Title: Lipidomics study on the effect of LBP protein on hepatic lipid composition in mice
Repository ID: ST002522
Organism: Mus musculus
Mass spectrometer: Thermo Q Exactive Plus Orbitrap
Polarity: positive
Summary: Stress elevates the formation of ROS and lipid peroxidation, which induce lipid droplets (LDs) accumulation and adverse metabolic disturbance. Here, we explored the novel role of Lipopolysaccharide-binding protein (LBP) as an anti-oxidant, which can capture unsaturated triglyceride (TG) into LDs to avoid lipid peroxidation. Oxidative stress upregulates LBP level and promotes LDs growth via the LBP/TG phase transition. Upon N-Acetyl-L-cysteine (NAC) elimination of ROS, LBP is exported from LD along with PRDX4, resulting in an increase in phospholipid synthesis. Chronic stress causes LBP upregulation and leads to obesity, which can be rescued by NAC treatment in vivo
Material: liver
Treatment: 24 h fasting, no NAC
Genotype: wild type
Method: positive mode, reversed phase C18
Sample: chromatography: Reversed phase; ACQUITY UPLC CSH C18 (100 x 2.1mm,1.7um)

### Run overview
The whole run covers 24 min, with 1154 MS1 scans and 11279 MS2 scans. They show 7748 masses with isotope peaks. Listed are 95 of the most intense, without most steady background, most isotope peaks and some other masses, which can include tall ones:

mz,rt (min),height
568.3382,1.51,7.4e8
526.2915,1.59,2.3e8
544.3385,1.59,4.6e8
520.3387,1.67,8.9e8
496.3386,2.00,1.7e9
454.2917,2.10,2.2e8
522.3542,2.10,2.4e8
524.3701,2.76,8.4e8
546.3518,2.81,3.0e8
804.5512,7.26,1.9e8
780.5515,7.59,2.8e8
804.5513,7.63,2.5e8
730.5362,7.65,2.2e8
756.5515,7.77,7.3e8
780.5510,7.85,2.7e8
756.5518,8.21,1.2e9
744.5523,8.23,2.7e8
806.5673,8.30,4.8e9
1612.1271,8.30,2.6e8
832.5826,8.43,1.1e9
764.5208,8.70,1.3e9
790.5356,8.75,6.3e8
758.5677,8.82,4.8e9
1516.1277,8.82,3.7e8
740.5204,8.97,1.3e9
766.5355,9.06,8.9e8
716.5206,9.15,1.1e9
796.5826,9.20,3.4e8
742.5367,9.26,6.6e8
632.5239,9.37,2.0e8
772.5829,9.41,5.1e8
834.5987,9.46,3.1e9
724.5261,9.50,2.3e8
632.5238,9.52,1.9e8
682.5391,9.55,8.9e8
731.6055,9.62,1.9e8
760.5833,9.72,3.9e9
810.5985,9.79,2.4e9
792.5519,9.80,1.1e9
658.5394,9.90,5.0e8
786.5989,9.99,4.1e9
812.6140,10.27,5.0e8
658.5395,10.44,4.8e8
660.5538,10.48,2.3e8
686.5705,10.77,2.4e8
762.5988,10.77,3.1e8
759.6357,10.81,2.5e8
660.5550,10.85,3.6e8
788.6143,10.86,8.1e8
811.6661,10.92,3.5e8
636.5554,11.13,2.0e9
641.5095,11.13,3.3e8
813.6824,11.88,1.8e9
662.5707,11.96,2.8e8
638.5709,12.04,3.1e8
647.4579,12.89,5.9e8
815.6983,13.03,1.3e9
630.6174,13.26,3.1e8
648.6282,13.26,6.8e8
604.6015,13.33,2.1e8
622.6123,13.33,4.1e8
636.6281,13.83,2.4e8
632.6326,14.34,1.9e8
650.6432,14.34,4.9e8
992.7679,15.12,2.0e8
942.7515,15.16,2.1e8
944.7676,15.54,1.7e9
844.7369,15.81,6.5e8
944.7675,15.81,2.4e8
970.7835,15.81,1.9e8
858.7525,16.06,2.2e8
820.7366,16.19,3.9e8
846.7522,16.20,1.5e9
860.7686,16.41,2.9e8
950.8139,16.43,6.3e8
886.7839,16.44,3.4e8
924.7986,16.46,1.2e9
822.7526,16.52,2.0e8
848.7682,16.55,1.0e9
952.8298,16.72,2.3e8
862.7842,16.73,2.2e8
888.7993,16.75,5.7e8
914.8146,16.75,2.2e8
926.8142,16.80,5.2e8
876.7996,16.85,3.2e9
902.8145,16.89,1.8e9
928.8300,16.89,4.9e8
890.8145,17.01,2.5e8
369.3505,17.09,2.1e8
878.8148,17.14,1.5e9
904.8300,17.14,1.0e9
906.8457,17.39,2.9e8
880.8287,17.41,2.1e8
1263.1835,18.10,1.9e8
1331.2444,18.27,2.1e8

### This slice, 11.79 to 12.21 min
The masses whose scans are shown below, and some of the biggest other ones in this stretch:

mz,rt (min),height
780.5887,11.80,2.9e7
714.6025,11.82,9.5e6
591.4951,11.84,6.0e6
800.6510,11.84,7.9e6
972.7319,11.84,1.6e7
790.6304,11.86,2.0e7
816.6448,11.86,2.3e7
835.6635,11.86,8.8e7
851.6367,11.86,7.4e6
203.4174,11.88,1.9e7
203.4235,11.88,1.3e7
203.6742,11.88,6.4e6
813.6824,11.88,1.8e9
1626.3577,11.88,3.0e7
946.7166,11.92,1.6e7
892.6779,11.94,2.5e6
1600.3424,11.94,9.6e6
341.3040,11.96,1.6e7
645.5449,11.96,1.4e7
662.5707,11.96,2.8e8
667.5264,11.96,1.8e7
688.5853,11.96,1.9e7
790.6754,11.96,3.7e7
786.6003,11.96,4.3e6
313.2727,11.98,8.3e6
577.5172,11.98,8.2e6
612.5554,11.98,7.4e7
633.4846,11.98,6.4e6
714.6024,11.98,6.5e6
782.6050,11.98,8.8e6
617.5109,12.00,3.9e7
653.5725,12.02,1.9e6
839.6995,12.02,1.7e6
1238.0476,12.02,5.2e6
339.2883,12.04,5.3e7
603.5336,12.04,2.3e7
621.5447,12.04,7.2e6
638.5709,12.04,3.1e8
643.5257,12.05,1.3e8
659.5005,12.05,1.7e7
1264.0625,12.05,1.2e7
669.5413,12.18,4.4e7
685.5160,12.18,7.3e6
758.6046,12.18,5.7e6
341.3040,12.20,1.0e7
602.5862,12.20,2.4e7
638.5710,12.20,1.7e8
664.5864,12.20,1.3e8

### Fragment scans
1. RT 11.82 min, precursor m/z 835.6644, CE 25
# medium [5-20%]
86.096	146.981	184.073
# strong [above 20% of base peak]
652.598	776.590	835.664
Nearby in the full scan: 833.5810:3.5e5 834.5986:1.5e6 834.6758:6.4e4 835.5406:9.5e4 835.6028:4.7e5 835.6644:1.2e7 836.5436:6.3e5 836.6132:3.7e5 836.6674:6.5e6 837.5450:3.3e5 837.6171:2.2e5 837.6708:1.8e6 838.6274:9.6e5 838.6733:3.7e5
[M+Na]+ of SM 42:2;O2, C47H93N2O6P.
Annotated peaks: 86.096: C5H12N+ | 776.590: C44H84NNaO6P+ loss of C3H9N | 835.664: C47H93N2NaO6P+ precursor

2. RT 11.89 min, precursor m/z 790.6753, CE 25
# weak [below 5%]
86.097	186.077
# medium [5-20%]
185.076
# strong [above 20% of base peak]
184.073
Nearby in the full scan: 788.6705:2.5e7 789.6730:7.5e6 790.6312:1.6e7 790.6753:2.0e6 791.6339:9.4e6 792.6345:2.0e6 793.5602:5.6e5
Best ion formula, uncertain: C44H93N3O6P+. This ion alone may not settle the call. The spectrum may be mixed.

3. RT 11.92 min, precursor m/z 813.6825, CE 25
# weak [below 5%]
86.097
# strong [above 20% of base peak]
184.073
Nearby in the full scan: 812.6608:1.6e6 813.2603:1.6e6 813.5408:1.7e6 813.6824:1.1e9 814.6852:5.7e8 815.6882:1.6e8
Comes out with scan 1, and the two masses fit one molecule, C47H93N2O6P, as [M+Na]+ there and [M+H]+ here. So this ion is probably C47H94N2O6P+.
Annotated peaks: 86.097: C5H12N+ | 184.073: C5H15NO4P+

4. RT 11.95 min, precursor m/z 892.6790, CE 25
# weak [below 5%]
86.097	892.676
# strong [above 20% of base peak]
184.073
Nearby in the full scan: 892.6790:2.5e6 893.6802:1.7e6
[M+H]+ of PC 44:5, C52H94NO8P.
Annotated peaks: 86.097: C5H12N+ | 184.073: C5H15NO4P+ | 892.676: C52H95NO8P+ precursor

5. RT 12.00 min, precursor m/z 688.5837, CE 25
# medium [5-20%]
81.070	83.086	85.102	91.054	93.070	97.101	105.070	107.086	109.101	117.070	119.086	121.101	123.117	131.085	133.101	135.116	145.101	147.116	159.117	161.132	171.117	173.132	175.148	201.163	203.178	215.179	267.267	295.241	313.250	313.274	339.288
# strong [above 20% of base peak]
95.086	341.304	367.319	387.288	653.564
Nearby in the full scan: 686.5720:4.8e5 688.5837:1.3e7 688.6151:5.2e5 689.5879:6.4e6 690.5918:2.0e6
Best ion formula, uncertain: C43H78NO5+.
Annotated peaks: 81.070: C6H9+ | 83.086: C6H11+ | 85.102: C6H13+ | 91.054: C7H7+ | 93.070: C7H9+ | 95.086: C7H11+ | 97.101: C7H13+ | 105.070: C8H9+ | 107.086: C8H11+ | 109.101: C8H13+ | 117.070: C9H9+ | 119.086: C9H11+ | 121.101: C9H13+ | 123.117: C9H15+ | 131.085: C10H11+ | 133.101: C10H13+ | 135.116: C10H15+ | 145.101: C11H13+ | 147.116: C11H15+ | 159.117: C12H15+ | 161.132: C12H17+ | 171.117: C13H15+ | 173.132: C13H17+ | 175.148: C13H19+ | 215.179: C16H23+ | 295.241: C22H31+ | 313.274: C19H37O3+ | 339.288: C21H39O3+ | 341.304: C21H41O3+

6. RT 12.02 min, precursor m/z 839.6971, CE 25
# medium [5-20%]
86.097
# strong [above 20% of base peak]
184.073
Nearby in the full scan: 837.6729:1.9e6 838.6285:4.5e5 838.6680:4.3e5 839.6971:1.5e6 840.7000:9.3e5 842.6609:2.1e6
SM 44:3;O2, C49H95N2O6P, [M+H]+; sphingomyelin by its class-specific fragments.
Annotated peaks: 86.097: C5H12N+ | 184.073: C5H15NO4P+

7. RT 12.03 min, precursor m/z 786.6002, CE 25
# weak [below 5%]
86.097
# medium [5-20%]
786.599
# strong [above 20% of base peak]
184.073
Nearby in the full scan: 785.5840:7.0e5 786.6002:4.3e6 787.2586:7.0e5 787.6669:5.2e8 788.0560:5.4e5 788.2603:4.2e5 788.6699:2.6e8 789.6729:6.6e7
The ion is C44H85NO8P+. Likely class: Glycerophospholipids.
Annotated peaks: 184.073: C5H15NO4P+ | 786.599: C44H85NO8P+ precursor

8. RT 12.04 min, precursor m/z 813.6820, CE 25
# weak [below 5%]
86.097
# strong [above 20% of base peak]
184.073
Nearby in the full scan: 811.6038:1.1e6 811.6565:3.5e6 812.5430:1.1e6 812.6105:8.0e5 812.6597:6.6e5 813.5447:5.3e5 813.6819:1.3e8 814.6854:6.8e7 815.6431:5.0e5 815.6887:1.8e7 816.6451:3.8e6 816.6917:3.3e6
This mass peaks at the same time as that of scan 1, and together they fit one molecule, C47H93N2O6P, as [M+Na]+ there and [M+H]+ here. The ion is then C47H94N2O6P+.
Annotated peaks: 86.097: C5H12N+ | 184.073: C5H15NO4P+

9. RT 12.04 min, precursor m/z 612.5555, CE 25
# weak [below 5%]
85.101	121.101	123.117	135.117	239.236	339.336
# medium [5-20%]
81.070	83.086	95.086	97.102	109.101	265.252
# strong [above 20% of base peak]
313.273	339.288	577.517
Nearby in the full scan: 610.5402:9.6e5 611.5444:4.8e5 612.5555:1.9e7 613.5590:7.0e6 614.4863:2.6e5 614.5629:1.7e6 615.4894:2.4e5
DG 16:0_18:1, C37H70O5, [M+NH4]+; diacylglycerol by its class-specific fragments.
Annotated peaks: 81.070: C6H9+ | 83.086: C6H11+ | 95.086: C7H11+ | 97.102: C7H13+ | 109.101: C8H13+ | 265.252: C18H33O+ | 339.288: C21H39O3+

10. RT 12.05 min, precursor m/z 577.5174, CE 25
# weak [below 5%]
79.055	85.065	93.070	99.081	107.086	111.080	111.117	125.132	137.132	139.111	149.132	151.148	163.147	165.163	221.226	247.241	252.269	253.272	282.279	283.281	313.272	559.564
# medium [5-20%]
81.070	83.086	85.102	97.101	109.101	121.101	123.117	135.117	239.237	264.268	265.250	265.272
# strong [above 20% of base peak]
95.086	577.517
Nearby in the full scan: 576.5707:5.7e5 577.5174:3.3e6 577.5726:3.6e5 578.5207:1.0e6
Appears at about the same time as scan 9, and together they fit one molecule, C37H70O5, as [M+NH4]+ there and [M+H-H2O]+ here. So this ion is probably C37H69O4+.
Annotated peaks: 79.055: C6H7+ | 81.070: C6H9+ | 83.086: C6H11+ | 85.065: C5H9O+ | 85.102: C6H13+ | 93.070: C7H9+ | 95.086: C7H11+ | 97.101: C7H13+ | 107.086: C8H11+ | 109.101: C8H13+ | 111.117: C8H15+ | 121.101: C9H13+ | 123.117: C9H15+ | 125.132: C9H17+ | 135.117: C10H15+ | 137.132: C10H17+ | 149.132: C11H17+ | 151.148: C11H19+ | 165.163: C12H21+ | 239.237: C16H31O+ | 577.517: C37H69O4+ precursor

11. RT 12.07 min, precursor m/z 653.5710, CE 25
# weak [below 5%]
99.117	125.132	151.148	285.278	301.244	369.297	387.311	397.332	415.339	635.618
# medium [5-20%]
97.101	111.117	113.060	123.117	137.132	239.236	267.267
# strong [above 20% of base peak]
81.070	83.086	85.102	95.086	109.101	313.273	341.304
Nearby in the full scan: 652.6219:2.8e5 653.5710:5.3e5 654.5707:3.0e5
Low-mass fragments fit 137.132 C10H17+, 123.117 C9H15+, 113.060 C6H9O2+, 111.117 C8H15+, 109.101 C8H13+, 97.101 C7H13+, 95.086 C7H11+, 85.102 C6H13+, 83.086 C6H11+, 81.070 C6H9+.

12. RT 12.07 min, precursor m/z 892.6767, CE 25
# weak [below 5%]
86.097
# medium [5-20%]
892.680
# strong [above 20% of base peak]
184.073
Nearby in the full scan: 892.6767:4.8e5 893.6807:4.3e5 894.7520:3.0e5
Lipid: PC 44:5 (C52H94NO8P, [M+H]+). Sum composition; the individual chains are not resolved.
Annotated peaks: 86.097: C5H12N+ | 184.073: C5H15NO4P+ | 892.680: C52H95NO8P+ precursor

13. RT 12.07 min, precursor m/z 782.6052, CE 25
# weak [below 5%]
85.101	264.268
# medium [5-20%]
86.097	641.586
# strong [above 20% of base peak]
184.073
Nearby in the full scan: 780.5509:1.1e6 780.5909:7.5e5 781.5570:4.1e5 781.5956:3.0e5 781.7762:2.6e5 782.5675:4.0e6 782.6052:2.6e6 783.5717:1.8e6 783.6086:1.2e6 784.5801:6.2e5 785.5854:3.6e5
The ion is C45H85NO7P+. Likely class: Glycerophospholipids.
Annotated peaks: 85.101: C6H13+ | 86.097: C5H12N+ | 184.073: C5H15NO4P+ | 641.586: C43H77O3+ loss of C2H8NO4P

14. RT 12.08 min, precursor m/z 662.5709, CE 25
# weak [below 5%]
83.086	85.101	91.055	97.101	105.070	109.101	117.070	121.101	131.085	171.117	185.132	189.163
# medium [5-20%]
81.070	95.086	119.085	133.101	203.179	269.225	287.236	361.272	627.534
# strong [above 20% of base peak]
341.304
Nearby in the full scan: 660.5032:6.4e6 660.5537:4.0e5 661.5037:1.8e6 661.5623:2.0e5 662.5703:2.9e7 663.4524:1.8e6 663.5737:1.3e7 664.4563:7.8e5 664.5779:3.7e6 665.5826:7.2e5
[M+NH4]+ of DG 18:0_20:4, C41H72O5 (rule-based lipid annotation).
Annotated peaks: 81.070: C6H9+ | 85.101: C6H13+ | 95.086: C7H11+ | 109.101: C8H13+ | 119.085: C9H11+ | 131.085: C10H11+ | 133.101: C10H13+ | 171.117: C13H15+ | 189.163: C14H21+ | 203.179: C15H23+ | 627.534: C41H71O4+ loss of H2O + NH3

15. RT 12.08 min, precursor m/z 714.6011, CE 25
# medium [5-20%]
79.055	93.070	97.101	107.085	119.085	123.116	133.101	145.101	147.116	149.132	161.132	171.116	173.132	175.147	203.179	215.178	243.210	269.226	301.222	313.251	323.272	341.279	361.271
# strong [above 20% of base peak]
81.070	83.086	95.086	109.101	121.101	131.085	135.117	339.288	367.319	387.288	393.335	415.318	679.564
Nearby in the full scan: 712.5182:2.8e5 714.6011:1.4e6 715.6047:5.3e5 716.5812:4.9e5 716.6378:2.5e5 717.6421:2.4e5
Lipid: DG 42:6 (C45H76O5, [M+NH4]+).
Annotated peaks: 79.055: C6H7+ | 81.070: C6H9+ | 83.086: C6H11+ | 93.070: C7H9+ | 95.086: C7H11+ | 97.101: C7H13+ | 107.085: C8H11+ | 109.101: C8H13+ | 119.085: C9H11+ | 121.101: C9H13+ | 123.116: C9H15+ | 131.085: C10H11+ | 133.101: C10H13+ | 135.117: C10H15+ | 145.101: C11H13+ | 161.132: C12H17+ | 173.132: C13H17+ | 203.179: C15H23+ | 243.210: C18H27+ | 269.226: C20H29+ | 387.288: C25H39O3+ | 679.564: C45H75O4+ loss of H2O + NH3

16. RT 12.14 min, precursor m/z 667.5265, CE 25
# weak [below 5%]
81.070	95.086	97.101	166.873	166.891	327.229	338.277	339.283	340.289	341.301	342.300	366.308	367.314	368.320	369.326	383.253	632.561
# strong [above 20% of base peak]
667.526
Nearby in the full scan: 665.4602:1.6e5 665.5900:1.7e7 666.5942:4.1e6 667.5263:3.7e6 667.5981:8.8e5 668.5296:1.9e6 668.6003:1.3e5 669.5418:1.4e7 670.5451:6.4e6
Elutes with scan 14, and together they fit one molecule, C41H72O5, as [M+NH4]+ there and [M+Na]+ here. That would make the ion C41H72NaO5+.

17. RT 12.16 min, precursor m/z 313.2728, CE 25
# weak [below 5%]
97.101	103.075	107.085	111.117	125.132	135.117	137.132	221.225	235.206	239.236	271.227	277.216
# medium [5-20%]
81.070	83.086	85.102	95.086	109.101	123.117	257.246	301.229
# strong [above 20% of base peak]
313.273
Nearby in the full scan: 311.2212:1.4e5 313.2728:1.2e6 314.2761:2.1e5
Elutes with scan 5, whose fragments include this mass, so it may be a piece formed before the scan. Going by this scan only: The ion is C19H37O3+. Likely class: Glycerolipids. May be an in-source fragment.
Annotated peaks: 81.070: C6H9+ | 83.086: C6H11+ | 85.102: C6H13+ | 95.086: C7H11+ | 97.101: C7H13+ | 103.075: C5H11O2+ | 107.085: C8H11+ | 109.101: C8H13+ | 111.117: C8H15+ | 123.117: C9H15+ loss of C10H22O3 | 125.132: C9H17+ loss of C10H20O3 | 135.117: C10H15+ | 137.132: C10H17+ loss of C9H20O3 | 235.206: C16H27O+ | 271.227: C16H31O3+ loss of C3H6 | 313.273: C19H37O3+ precursor

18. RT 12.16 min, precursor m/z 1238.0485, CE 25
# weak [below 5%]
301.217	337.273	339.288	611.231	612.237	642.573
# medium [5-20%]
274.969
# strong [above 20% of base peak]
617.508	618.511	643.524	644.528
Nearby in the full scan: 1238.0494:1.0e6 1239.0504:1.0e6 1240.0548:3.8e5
Best ion formula, uncertain: C78H141O10+. This ion alone may not settle the call. Much of the strong signal is not assigned to this ion.

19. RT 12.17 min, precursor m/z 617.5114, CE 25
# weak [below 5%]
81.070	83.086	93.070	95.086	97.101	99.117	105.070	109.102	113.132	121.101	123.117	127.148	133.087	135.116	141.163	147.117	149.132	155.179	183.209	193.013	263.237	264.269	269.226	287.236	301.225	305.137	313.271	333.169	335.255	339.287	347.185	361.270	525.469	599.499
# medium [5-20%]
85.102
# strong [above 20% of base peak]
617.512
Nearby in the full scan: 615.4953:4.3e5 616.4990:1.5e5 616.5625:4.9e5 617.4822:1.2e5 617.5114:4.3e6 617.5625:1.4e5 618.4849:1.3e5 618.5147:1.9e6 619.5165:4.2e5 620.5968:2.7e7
Elutes with scan 9, and together they fit one molecule, C37H70O5, as [M+NH4]+ there and [M+Na]+ here. The ion is then C37H70NaO5+.
Annotated peaks: 81.070: C6H9+ | 83.086: C6H11+ | 85.102: C6H13+ | 93.070: C7H9+ | 95.086: C7H11+ | 97.101: C7H13+ | 99.117: C7H15+ | 109.102: C8H13+ | 113.132: C8H17+ | 121.101: C9H13+ | 123.117: C9H15+ | 127.148: C9H19+ | 135.116: C10H15+ | 141.163: C10H21+ | 147.117: C11H15+ | 155.179: C11H23+ | 263.237: C18H31O+ | 269.226: C20H29+ | 287.236: C20H31O+ | 335.255: C19H36NaO3+ | 339.287: C19H40NaO3+ | 525.469: C36H61O2+ | 599.499: C37H68NaO4+ loss of H2O | 617.512: C37H70NaO5+ precursor

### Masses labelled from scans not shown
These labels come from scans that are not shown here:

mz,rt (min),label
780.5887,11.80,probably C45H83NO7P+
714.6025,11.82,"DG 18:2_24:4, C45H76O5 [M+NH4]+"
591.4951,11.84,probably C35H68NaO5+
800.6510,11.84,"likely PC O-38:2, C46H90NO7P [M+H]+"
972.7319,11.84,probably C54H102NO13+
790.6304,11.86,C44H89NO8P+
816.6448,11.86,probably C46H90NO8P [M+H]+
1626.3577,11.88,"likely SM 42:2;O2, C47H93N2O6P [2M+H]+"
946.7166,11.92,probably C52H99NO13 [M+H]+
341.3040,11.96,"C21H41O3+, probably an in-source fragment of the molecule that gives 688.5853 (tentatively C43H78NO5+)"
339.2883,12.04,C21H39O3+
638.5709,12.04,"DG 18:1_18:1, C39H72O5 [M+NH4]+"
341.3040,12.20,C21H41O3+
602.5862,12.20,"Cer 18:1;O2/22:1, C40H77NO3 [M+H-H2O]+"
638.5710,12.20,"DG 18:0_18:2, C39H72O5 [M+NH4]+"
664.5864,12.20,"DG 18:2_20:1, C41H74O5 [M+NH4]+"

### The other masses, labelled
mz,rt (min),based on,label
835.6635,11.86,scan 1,"SM 42:2;O2, C47H93N2O6P [M+Na]+"
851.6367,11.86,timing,probably [M+K]+ of the molecule that gives 835.6635 (SM 42:2;O2)
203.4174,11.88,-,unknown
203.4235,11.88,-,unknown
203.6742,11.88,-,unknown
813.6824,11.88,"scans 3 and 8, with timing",probably [M+H]+ of the molecule that gives 835.6635 (SM 42:2;O2)
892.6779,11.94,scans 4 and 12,"PC 44:5, C52H94NO8P [M+H]+"
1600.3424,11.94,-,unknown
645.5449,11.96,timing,probably [M+H]+ of the molecule that gives 662.5707 (DG 18:0_20:4)
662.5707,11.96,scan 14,"DG 18:0_20:4, C41H72O5 [M+NH4]+"
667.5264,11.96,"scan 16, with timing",probably [M+Na]+ of the molecule that gives 662.5707 (DG 18:0_20:4)
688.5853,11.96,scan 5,tentatively C43H78NO5+
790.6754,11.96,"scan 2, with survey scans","probably an isotope peak of 787.6671, and not the ion that its scan alone suggests"
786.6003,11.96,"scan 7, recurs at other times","C44H85NO8P+ (perhaps background, or a peak's tail)"
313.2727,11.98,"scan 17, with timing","C19H37O3+, probably an in-source fragment of the molecule that gives 688.5853 (tentatively C43H78NO5+)"
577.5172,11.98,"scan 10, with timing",probably [M+H-H2O]+ of the molecule that gives 612.5554 (DG 16:0_18:1)
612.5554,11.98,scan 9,"DG 16:0_18:1, C37H70O5 [M+NH4]+"
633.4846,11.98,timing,probably [M+K]+ of the molecule that gives 612.5554 (DG 16:0_18:1)
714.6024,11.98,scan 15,"DG 42:6, C45H76O5 [M+NH4]+"
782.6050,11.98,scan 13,C45H85NO7P+
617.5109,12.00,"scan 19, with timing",probably [M+Na]+ of the molecule that gives 612.5554 (DG 16:0_18:1)
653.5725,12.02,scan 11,unknown
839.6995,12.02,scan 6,"SM 44:3;O2, C49H95N2O6P [M+H]+"
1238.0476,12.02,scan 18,tentatively C78H141O10+ (the spectrum may be mixed)
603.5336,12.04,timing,probably [M+H-H2O]+ of the molecule that gives 638.5709 (DG 18:1_18:1)
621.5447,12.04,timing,probably [M+H]+ of the molecule that gives 638.5709 (DG 18:1_18:1)
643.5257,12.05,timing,probably [M+Na]+ of the molecule that gives 638.5709 (DG 18:1_18:1)
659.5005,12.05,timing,probably [M+K]+ of the molecule that gives 638.5709 (DG 18:1_18:1)
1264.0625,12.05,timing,probably [2M+Na]+ of the molecule that gives 638.5709 (DG 18:1_18:1)
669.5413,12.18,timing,probably [M+Na]+ of the molecule that gives 664.5864 (DG 18:2_20:1)
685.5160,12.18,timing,probably [M+K]+ of the molecule that gives 664.5864 (DG 18:2_20:1)
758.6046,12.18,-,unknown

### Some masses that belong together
- At 11.86 min, 3 masses probably come from one molecule, SM 42:2;O2 (C47H93N2O6P): 835.6635 [M+Na]+, 813.6824 [M+H]+ and 851.6367 [M+K]+.
- At 11.96 min, 3 masses probably come from one molecule, DG 18:0_20:4 (C41H72O5): 662.5707 [M+NH4]+, 645.5449 [M+H]+ and 667.5264 [M+Na]+.
- At 11.98 min, 4 masses probably come from one molecule, DG 16:0_18:1 (C37H70O5): 612.5554 [M+NH4]+, 617.5109 [M+Na]+, 633.4846 [M+K]+ and 577.5172 [M+H-H2O]+.
- At 12.04 min, 6 masses probably come from one molecule, DG 18:1_18:1 (C39H72O5): 638.5709 [M+NH4]+, 621.5447 [M+H]+, 643.5257 [M+Na]+, 659.5005 [M+K]+, 603.5336 [M+H-H2O]+ and 1264.0625 [2M+Na]+.
- At 12.20 min, 3 masses probably come from one molecule, DG 18:2_20:1 (C41H74O5): 664.5864 [M+NH4]+, 669.5413 [M+Na]+ and 685.5160 [M+K]+.